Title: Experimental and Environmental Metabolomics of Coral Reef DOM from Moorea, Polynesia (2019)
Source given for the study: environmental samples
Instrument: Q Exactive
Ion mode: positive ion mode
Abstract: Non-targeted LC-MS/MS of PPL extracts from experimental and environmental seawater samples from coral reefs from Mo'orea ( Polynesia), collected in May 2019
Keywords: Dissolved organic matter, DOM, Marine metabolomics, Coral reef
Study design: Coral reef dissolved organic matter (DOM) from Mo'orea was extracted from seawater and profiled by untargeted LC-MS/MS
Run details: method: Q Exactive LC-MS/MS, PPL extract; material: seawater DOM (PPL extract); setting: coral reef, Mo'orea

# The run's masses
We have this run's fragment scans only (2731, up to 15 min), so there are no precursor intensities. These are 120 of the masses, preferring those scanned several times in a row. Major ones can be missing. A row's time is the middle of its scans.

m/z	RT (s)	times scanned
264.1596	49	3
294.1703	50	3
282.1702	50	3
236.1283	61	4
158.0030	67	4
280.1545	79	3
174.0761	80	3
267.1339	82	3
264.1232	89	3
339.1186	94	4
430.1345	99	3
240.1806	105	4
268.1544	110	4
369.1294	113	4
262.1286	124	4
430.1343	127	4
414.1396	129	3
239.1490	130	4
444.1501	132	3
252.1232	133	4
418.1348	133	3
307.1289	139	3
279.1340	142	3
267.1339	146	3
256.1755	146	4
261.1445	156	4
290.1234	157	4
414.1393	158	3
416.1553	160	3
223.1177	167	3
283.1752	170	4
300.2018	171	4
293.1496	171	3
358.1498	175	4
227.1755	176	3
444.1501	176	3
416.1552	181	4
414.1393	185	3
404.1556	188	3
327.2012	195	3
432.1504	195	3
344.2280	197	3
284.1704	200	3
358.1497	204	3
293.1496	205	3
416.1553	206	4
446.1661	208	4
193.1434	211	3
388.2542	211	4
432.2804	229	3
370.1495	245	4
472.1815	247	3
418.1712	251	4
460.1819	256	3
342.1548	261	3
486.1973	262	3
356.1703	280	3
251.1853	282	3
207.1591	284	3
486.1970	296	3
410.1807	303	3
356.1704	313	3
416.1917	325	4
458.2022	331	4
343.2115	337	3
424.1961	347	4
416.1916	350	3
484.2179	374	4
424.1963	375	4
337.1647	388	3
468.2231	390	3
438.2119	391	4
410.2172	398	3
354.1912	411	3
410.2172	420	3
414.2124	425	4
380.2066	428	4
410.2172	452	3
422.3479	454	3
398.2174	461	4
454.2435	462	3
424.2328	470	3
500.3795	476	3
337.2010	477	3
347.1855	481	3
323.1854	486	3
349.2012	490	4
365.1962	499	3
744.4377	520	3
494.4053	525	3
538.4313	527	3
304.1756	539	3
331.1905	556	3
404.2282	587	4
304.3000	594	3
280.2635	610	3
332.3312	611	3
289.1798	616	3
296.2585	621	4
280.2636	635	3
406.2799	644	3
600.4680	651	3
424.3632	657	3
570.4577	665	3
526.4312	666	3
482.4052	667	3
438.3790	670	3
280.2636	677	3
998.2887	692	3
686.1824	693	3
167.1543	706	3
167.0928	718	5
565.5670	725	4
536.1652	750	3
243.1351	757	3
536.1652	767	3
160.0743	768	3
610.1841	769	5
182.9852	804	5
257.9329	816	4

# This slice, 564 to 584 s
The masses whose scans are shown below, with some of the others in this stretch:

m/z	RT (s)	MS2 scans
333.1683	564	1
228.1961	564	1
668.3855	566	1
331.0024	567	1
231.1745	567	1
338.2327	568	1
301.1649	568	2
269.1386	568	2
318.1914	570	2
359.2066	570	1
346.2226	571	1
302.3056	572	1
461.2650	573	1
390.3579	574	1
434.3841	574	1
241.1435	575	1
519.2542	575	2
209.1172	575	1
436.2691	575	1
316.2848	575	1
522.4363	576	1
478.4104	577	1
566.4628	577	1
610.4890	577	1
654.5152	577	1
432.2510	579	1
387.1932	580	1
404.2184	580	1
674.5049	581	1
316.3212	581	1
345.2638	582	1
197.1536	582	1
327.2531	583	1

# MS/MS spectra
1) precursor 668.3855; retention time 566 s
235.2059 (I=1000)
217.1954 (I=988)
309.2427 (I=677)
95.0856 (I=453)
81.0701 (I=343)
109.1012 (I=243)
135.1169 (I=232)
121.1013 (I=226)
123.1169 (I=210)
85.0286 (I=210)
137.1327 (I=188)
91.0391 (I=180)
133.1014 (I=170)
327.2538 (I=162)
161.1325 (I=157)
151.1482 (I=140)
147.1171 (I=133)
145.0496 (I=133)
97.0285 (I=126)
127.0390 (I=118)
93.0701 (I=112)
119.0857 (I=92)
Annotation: Best ion formula, uncertain: C31H58NO14+.
Peak assignments: 81.0701 C6H9+; 85.0286 C4H5O2+; 91.0391 C3H7O3+; 93.0701 C7H9+; 95.0856 C7H11+; 97.0285 C5H5O2+; 109.1012 C8H13+; 119.0857 C9H11+; 121.1013 C9H13+; 123.1169 C9H15+; 127.0390 C6H7O3+; 133.1014 C10H13+; 135.1169 C10H15+; 137.1327 C10H17+; 145.0496 C6H9O4+; 147.1171 C11H15+; 151.1482 C11H19+; 161.1325 C12H17+; 217.1954 C16H25+; 235.2059 C16H27O+; 309.2427 C19H33O3+; 327.2538 C19H35O4+

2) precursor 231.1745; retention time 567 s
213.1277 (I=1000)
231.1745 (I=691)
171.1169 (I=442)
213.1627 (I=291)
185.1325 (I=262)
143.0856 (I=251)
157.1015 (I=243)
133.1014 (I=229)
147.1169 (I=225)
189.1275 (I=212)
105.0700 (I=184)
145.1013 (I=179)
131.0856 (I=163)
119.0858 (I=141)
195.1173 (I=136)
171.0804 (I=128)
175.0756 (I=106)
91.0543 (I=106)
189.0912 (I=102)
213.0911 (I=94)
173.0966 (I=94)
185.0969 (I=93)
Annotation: The ion is C16H23O+. Confidence 1.00.
Peak assignments: 91.0543 C7H7+; 105.0700 C8H9+; 119.0858 C9H11+; 131.0856 C10H11+; 133.1014 C10H13+ loss of C6H10O; 143.0856 C11H11+ loss of C5H12O; 145.1013 C11H13+ loss of C5H10O; 147.1169 C11H15+ loss of C5H8O; 157.1015 C12H13+ loss of C4H10O; 171.1169 C13H15+ loss of C3H8O; 173.0966 C12H13O+ loss of C4H10; 185.1325 C14H17+ loss of C2H6O; 189.1275 C13H17O+ loss of C3H6; 231.1745 C16H23O+ precursor

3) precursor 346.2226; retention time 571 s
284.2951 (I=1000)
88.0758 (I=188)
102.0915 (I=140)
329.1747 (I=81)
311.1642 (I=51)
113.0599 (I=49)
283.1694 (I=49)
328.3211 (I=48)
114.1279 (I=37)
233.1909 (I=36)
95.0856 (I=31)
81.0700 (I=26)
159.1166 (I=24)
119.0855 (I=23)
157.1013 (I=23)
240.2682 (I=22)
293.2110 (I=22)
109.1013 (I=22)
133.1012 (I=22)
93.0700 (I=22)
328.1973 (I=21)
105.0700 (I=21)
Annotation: The ion is C17H32NO6+. A better scan would help confirm this.

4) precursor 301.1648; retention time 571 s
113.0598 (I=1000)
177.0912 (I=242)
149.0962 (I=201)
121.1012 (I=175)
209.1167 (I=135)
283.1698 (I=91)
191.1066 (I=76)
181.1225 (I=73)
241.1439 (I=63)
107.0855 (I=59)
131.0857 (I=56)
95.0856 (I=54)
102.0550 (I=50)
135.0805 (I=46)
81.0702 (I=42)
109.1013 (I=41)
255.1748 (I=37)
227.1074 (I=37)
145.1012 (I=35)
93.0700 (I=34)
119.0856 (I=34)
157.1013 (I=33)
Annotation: Ion C15H25O6+, likely [M+H]+ of C15H24O6; structure open. A better scan would help confirm this. Confidence 0.81.
Peak assignments: 81.0702 C6H9+; 95.0856 C7H11+; 107.0855 C8H11+; 109.1013 C8H13+; 113.0598 C6H9O2+; 121.1012 C9H13+; 131.0857 C10H11+; 135.0805 C9H11O+; 149.0962 C10H13O+; 181.1225 C11H17O2+; 191.1066 C12H15O2+; 209.1167 C12H17O3+ loss of C3H8O3; 241.1439 C13H21O4+ loss of C2H4O2

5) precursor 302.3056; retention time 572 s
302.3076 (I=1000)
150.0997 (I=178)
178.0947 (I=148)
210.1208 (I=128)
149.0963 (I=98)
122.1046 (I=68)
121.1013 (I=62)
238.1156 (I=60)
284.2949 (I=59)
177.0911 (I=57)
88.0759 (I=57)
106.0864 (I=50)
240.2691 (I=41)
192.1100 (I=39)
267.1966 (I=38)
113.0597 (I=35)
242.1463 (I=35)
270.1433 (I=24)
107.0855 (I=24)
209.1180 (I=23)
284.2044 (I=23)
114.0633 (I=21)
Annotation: Mass differences fit H2O to 284.2949. Small ions: 106.0864 C4H12NO2+, 88.0759 C4H10NO+.

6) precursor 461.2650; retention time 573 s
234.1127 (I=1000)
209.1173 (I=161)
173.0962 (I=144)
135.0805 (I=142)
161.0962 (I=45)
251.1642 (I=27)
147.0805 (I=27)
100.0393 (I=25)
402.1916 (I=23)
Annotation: Ion C25H37N2O6+, likely [M+NH4]+ of C25H33NO6; structure open. Confidence 0.93. Likely class: Benzene and substituted derivatives.
Peak assignments: 135.0805 C9H11O+; 161.0962 C11H13O+; 173.0962 C12H13O+; 209.1173 C12H17O3+; 234.1127 C13H16NO3+
Candidates for C25H33NO6 [M+NH4]+, with the chance of each: CC(C)OCC(O)COc1ccc(C(C)(C)c2ccc(OCC3CNC(=O)O3)cc2)cc1 (in silico), p=0.20; other, p=0.80

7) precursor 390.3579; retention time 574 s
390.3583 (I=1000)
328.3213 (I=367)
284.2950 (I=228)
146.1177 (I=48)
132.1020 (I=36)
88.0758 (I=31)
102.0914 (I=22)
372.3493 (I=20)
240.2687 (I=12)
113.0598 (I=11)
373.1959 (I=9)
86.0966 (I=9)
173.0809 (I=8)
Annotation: The ion is C22H48NO4+. Confidence 0.94.
Peak assignments: 88.0758 C4H10NO+; 102.0914 C5H12NO+; 132.1020 C6H14NO2+; 146.1177 C7H16NO2+; 284.2950 C18H38NO+; 328.3213 C20H42NO2+ loss of C2H6O2; 390.3583 C22H48NO4+ precursor

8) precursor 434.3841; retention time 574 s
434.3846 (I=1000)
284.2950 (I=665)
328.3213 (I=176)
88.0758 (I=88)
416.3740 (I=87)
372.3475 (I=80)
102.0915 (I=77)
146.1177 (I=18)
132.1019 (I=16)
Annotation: The ion is C24H52NO5+. Confidence 1.00.
Peak assignments: 88.0758 C4H10NO+; 102.0915 C5H12NO+; 284.2950 C18H38NO+; 328.3213 C20H42NO2+; 372.3475 C22H46NO3+ loss of C2H6O2; 416.3740 C24H50NO4+ loss of H2O; 434.3846 C24H52NO5+ precursor

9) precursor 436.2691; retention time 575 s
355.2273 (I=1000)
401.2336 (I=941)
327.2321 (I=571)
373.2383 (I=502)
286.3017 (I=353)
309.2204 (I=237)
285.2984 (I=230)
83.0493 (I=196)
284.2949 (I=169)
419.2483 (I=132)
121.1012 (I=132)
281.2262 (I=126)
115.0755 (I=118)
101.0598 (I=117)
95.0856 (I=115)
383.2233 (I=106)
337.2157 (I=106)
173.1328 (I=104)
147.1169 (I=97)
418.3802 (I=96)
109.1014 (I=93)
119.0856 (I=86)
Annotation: Ion C24H38NO6+, likely [M+NH4]+ of C24H34O6; structure open. Confidence 0.96.
Peak assignments: 83.0493 C5H7O+; 95.0856 C7H11+; 101.0598 C5H9O2+; 109.1014 C8H13+; 115.0755 C6H11O2+; 119.0856 C9H11+; 121.1012 C9H13+; 147.1169 C11H15+; 173.1328 C13H17+; 281.2262 C21H29+; 327.2321 C22H31O2+; 337.2157 C23H29O2+; 355.2273 C23H31O3+; 373.2383 C23H33O4+ loss of CH5NO2; 401.2336 C24H33O5+ loss of H2O + NH3
Candidates for C24H34O6 [M+NH4]+, with the chance of each: CC(C)C1=CC23CCC4C(C)(C(=O)O)CCCC4(C)C2CC1C(C(=O)O)C3C(=O)O, p=0.36; CC(C)C1=CC23CCC4C(C)(C(=O)O)CCCC4(C)C2CC1C(OC=O)C3C(=O)O, p=0.06; CC(C)C12C=C3C(CC4C(C)(C(=O)O)CCCC4(C)C3CC1)C(C(=O)O)C2C(=O)O, p=0.04; other, p=0.54

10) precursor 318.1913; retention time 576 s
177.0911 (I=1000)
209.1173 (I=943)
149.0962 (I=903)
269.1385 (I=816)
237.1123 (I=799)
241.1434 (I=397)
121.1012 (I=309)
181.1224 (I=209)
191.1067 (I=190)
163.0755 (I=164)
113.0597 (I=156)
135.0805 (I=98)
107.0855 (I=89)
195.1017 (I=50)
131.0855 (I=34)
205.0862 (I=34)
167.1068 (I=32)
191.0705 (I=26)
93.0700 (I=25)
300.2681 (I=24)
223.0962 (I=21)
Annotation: Appears at about the same time as scan 4, and together they fit one molecule, C15H24O6, as [M+H]+ there and [M+NH4]+ here. So this ion is probably C15H28NO6+.
Peak assignments: 107.0855 C8H11+; 113.0597 C6H9O2+; 121.1012 C9H13+; 135.0805 C9H11O+; 149.0962 C10H13O+; 163.0755 C10H11O2+; 181.1224 C11H17O2+; 191.1067 C12H15O2+; 209.1173 C12H17O3+; 237.1123 C13H17O4+; 241.1434 C13H21O4+ loss of C2H7NO2; 269.1385 C14H21O5+

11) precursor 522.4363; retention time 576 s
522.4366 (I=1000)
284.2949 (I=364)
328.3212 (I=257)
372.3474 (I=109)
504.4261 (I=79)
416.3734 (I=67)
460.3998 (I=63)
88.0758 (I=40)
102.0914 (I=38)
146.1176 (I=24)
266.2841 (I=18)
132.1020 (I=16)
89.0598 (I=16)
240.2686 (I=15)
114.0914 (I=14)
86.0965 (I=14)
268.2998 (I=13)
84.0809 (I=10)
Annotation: Best ion formula, uncertain: C28H60NO7+. Confidence 0.54.
Peak assignments: 88.0758 C4H10NO+; 102.0914 C5H12NO+; 132.1020 C6H14NO2+; 146.1176 C7H16NO2+; 240.2686 C16H34N+; 266.2841 C18H36N+; 284.2949 C18H38NO+; 328.3212 C20H42NO2+; 372.3474 C22H46NO3+; 416.3734 C24H50NO4+; 460.3998 C26H54NO5+ loss of C2H6O2; 504.4261 C28H58NO6+ loss of H2O; 522.4366 C28H60NO7+ precursor
Candidates for C28H59NO7 [M+H]+, with the chance of each: CCCCCCCCCCCCCCN(CCOCCOCCO)CCOCCOCCOCCO (in silico), p=0.09; CCCCCCCCCCCCCCN(CCOCCO)CCOCCOCCOCCOCCO (in silico), p=0.04; other, p=0.87

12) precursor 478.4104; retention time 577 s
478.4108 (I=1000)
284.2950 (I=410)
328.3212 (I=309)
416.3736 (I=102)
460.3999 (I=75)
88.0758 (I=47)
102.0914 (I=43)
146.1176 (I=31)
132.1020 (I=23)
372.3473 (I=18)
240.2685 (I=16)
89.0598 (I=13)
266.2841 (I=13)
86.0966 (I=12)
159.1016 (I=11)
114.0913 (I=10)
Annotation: Ion C26H56NO6+, likely [M+H]+ of C26H55NO6; structure open. Confidence 0.82.
Peak assignments: 88.0758 C4H10NO+; 102.0914 C5H12NO+; 132.1020 C6H14NO2+; 146.1176 C7H16NO2+; 284.2950 C18H38NO+; 328.3212 C20H42NO2+; 372.3473 C22H46NO3+; 416.3736 C24H50NO4+ loss of C2H6O2; 460.3999 C26H54NO5+ loss of H2O; 478.4108 C26H56NO6+ precursor
Candidates for C26H55NO6 [M+H]+, with the chance of each: CCCCCCCCCCCCCCN(CCOCCO)CCOCCOCCOCCO (in silico), p=0.05; CCCCCCCCCCCCCCN(CCOCCOCCO)CCOCCOCCO (in silico), p=0.05; other, p=0.90

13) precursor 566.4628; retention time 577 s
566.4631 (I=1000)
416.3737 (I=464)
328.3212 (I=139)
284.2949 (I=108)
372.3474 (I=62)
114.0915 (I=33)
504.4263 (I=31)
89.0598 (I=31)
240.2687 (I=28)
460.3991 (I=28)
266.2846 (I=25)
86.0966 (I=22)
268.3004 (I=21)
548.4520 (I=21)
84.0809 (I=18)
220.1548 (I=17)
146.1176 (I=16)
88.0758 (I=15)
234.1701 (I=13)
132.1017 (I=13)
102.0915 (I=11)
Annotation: Best ion formula, uncertain: C30H64NO8+. Confidence 0.61.
Peak assignments: 86.0966 C5H12N+; 114.0915 C6H12NO+; 240.2687 C16H34N+; 266.2846 C18H36N+; 268.3004 C18H38N+; 284.2949 C18H38NO+; 328.3212 C20H42NO2+; 372.3474 C22H46NO3+; 416.3737 C24H50NO4+; 460.3991 C26H54NO5+; 504.4263 C28H58NO6+ loss of C2H6O2; 548.4520 C30H62NO7+ loss of H2O; 566.4631 C30H64NO8+ precursor
Candidates for C30H63NO8 [M+H]+, with the chance of each: CCCCCCCCCCCCCCN(CCOCCOCCOCCO)CCOCCOCCOCCO (in silico), p=0.22; other, p=0.78

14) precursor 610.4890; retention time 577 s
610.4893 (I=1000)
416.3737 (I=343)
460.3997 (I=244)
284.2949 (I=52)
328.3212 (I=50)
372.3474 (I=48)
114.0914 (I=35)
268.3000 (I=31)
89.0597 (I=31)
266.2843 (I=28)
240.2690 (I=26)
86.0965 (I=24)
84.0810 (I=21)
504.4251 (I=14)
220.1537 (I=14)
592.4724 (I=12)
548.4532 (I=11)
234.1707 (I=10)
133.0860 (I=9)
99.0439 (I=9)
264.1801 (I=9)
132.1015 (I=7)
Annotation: Best ion formula, uncertain: C32H68NO9+. Confidence 0.55.
Peak assignments: 84.0810 C5H10N+; 86.0965 C5H12N+; 114.0914 C6H12NO+; 240.2690 C16H34N+; 266.2843 C18H36N+; 268.3000 C18H38N+; 284.2949 C18H38NO+; 328.3212 C20H42NO2+; 372.3474 C22H46NO3+; 416.3737 C24H50NO4+; 460.3997 C26H54NO5+; 504.4251 C28H58NO6+; 610.4893 C32H68NO9+ precursor
Candidates for C32H67NO9 [M+H]+, with the chance of each: CCCCCCCCCCCCCCN(CCOCCOCCOCCO)CCOCCOCCOCCOCCO (in silico), p=0.14; other, p=0.86

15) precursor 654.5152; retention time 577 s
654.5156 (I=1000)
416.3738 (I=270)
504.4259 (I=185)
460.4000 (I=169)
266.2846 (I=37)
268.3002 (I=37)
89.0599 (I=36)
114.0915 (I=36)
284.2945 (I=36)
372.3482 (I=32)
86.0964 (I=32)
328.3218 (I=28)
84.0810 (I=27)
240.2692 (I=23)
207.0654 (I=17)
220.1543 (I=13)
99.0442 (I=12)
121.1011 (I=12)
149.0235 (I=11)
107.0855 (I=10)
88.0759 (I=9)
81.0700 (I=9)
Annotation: Best ion formula, uncertain: C34H72NO10+. This ion alone may not settle the call. Confidence 0.55.
Peak assignments: 84.0810 C5H10N+; 86.0964 C5H12N+; 99.0442 C5H7O2+; 114.0915 C6H12NO+; 121.1011 C9H13+; 149.0235 C8H5O3+; 207.0654 C11H11O4+; 220.1543 C10H22NO4+; 240.2692 C16H34N+; 266.2846 C18H36N+; 268.3002 C18H38N+; 284.2945 C18H38NO+; 328.3218 C20H42NO2+; 372.3482 C22H46NO3+; 416.3738 C24H50NO4+; 460.4000 C26H54NO5+; 504.4259 C28H58NO6+; 654.5156 C34H72NO10+ precursor

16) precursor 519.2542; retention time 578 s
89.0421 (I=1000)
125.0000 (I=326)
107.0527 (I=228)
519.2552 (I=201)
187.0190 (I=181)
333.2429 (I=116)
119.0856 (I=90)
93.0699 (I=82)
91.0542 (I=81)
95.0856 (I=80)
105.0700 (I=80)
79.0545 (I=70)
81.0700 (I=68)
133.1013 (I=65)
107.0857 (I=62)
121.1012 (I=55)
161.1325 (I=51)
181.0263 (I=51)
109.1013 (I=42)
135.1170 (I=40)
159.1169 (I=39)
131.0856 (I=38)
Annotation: Best ion formula, uncertain: C25H44O7PS+. Confidence 0.70.
Peak assignments: 79.0545 C6H7+; 81.0700 C6H9+; 89.0421 C4H9S+; 91.0542 C7H7+; 93.0699 C7H9+; 95.0856 C7H11+; 105.0700 C8H9+; 107.0527 C4H11OS+; 107.0857 C8H11+; 109.1013 C8H13+; 119.0856 C9H11+; 121.1012 C9H13+; 125.0000 C2H6O4P+; 133.1013 C10H13+; 161.1325 C12H17+; 181.0263 C5H10O5P+; 333.2429 C21H33O3+; 519.2552 C25H44O7PS+ precursor

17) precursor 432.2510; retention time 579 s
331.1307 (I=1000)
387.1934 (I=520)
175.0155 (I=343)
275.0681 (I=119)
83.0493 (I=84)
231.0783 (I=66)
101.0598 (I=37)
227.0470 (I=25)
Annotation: Mass differences fit C2H7N to 387.1934. Candidate ion formulas, none certain: C21H39NO6P+, score 0.64. Assuming C21H39NO6P+: peaks explained: 387.1934 C19H32O6P+, 331.1307 C15H24O6P+, 275.0681 C11H16O6P+, 231.0783 C10H16O4P+, 175.0155 C6H8O4P+, 83.0493 C5H7O+.

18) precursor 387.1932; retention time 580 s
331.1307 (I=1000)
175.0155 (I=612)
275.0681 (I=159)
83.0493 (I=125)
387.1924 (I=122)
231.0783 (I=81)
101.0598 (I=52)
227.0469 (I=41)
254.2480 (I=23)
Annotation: Ion C21H27N2O5+, likely [M+H]+ of C21H26N2O5; structure open.

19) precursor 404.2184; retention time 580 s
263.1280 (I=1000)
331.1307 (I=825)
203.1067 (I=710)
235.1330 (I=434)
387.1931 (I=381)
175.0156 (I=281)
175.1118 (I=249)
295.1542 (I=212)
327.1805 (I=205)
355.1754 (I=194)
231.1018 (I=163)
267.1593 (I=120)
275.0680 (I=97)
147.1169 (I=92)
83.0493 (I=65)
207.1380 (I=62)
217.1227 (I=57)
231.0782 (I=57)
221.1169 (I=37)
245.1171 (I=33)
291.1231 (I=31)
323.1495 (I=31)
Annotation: Comes out with scan 18, and together they fit one molecule, C21H26N2O5, as [M+H]+ there and [M+NH4]+ here. That would make the ion C21H30N3O5+.
Peak assignments: 83.0493 C5H7O+; 147.1169 C11H15+; 175.1118 C12H15O+; 203.1067 C13H15O2+; 207.1380 C13H19O2+; 217.1227 C14H17O2+; 231.1018 C14H15O3+; 235.1330 C14H19O3+; 263.1280 C15H19O4+; 267.1593 C15H23O4+; 295.1542 C16H23O5+

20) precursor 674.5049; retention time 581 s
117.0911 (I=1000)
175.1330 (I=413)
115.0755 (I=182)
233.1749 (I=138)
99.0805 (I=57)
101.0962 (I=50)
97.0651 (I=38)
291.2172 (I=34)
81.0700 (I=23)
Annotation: [M+NH4]+ of C33H68O12, probably PPG (11), CC(O)COC(C)COC(C)COC(C)COC(C)COC(C)COC(C)COC(C)COC(C)COC(C)COC(C)CO. Confidence 0.71. Likely class: Organooxygen compounds.
Peak assignments: 99.0805 C6H11O+; 101.0962 C6H13O+; 115.0755 C6H11O2+; 117.0911 C6H13O2+; 175.1330 C9H19O3+; 233.1749 C12H25O4+
Candidates for C33H68O12 [M+NH4]+, with the chance of each: PPG (11), CC(O)COC(C)COC(C)COC(C)COC(C)COC(C)COC(C)COC(C)COC(C)COC(C)COC(C)CO, p=0.71; other, p=0.29

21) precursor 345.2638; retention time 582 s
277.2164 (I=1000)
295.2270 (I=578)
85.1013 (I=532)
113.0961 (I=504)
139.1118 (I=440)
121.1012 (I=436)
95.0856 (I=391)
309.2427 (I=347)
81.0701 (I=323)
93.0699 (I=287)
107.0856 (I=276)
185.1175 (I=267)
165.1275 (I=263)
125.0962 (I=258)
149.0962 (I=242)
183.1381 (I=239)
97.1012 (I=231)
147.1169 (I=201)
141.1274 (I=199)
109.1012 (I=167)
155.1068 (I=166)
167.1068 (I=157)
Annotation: Tentatively the lipid FA 18:1;O3 methyl ester (C19H36O5, [M+H]+). Confidence 0.54.
Peak assignments: 81.0701 C6H9+; 85.1013 C6H13+; 93.0699 C7H9+; 95.0856 C7H11+; 97.1012 C7H13+; 107.0856 C8H11+; 109.1012 C8H13+; 113.0961 C7H13O+; 121.1012 C9H13+; 125.0962 C8H13O+; 139.1118 C9H15O+; 141.1274 C9H17O+; 147.1169 C11H15+; 149.0962 C10H13O+; 155.1068 C9H15O2+; 165.1275 C11H17O+; 167.1068 C10H15O2+; 183.1381 C11H19O2+; 185.1175 C10H17O3+; 277.2164 C18H29O2+; 295.2270 C18H31O3+; 309.2427 C19H33O3+ loss of 2 H2O

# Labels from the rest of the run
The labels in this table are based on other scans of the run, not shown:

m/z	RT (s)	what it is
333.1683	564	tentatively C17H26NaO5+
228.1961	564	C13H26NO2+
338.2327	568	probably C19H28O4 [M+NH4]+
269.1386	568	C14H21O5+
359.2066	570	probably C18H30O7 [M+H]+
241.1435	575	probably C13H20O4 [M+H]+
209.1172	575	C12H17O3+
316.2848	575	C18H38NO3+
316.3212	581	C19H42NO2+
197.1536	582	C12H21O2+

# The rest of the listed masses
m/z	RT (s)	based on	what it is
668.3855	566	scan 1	tentatively C31H58NO14+
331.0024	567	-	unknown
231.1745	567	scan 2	C16H23O+
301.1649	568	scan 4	probably C15H24O6 [M+H]+
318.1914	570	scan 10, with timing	probably [M+NH4]+ of the molecule that gives 301.1649 (C15H24O6)
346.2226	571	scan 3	probably C17H32NO6+
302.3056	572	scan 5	unknown
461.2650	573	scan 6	probably C25H33NO6 [M+NH4]+
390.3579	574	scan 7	C22H48NO4+, in a PEG-type series, so probably a contaminant
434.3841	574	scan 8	C24H52NO5+, in a PEG-type series, so probably a contaminant
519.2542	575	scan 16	tentatively C25H44O7PS+
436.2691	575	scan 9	probably C24H34O6 [M+NH4]+
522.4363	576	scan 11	tentatively C28H60NO7+, in a PEG-type series, so probably a contaminant
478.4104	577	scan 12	probably C26H55NO6 [M+H]+, in a PEG-type series, so probably a contaminant
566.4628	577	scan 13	tentatively C30H64NO8+, in a PEG-type series, so probably a contaminant
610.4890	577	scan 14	tentatively C32H68NO9+, in a PEG-type series, so probably a contaminant
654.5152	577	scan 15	tentatively C34H72NO10+, in a PEG-type series, so probably a contaminant
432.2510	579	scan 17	unknown
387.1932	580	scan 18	probably C21H26N2O5 [M+H]+
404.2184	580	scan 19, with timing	probably [M+NH4]+ of the molecule that gives 387.1932 (C21H26N2O5)
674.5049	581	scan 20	likely PPG (11), C33H68O12 [M+NH4]+, usually a lab contaminant
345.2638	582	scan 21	tentatively FA 18:1;O3 methyl ester, C19H36O5 [M+H]+
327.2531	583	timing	probably [M+H-H2O]+ of the molecule that gives 345.2638 (tentatively FA 18:1;O3 methyl ester)

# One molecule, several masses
- At 568 s, 2 masses probably come from one molecule, C15H24O6: 301.1649 [M+H]+ and 318.1914 [M+NH4]+.
- At 580 s, 2 masses probably come from one molecule, C21H26N2O5: 387.1932 [M+H]+ and 404.2184 [M+NH4]+.
- At 582 s, 2 masses probably come from one molecule, tentatively FA 18:1;O3 methyl ester (C19H36O5): 345.2638 [M+H]+ and 327.2531 [M+H-H2O]+.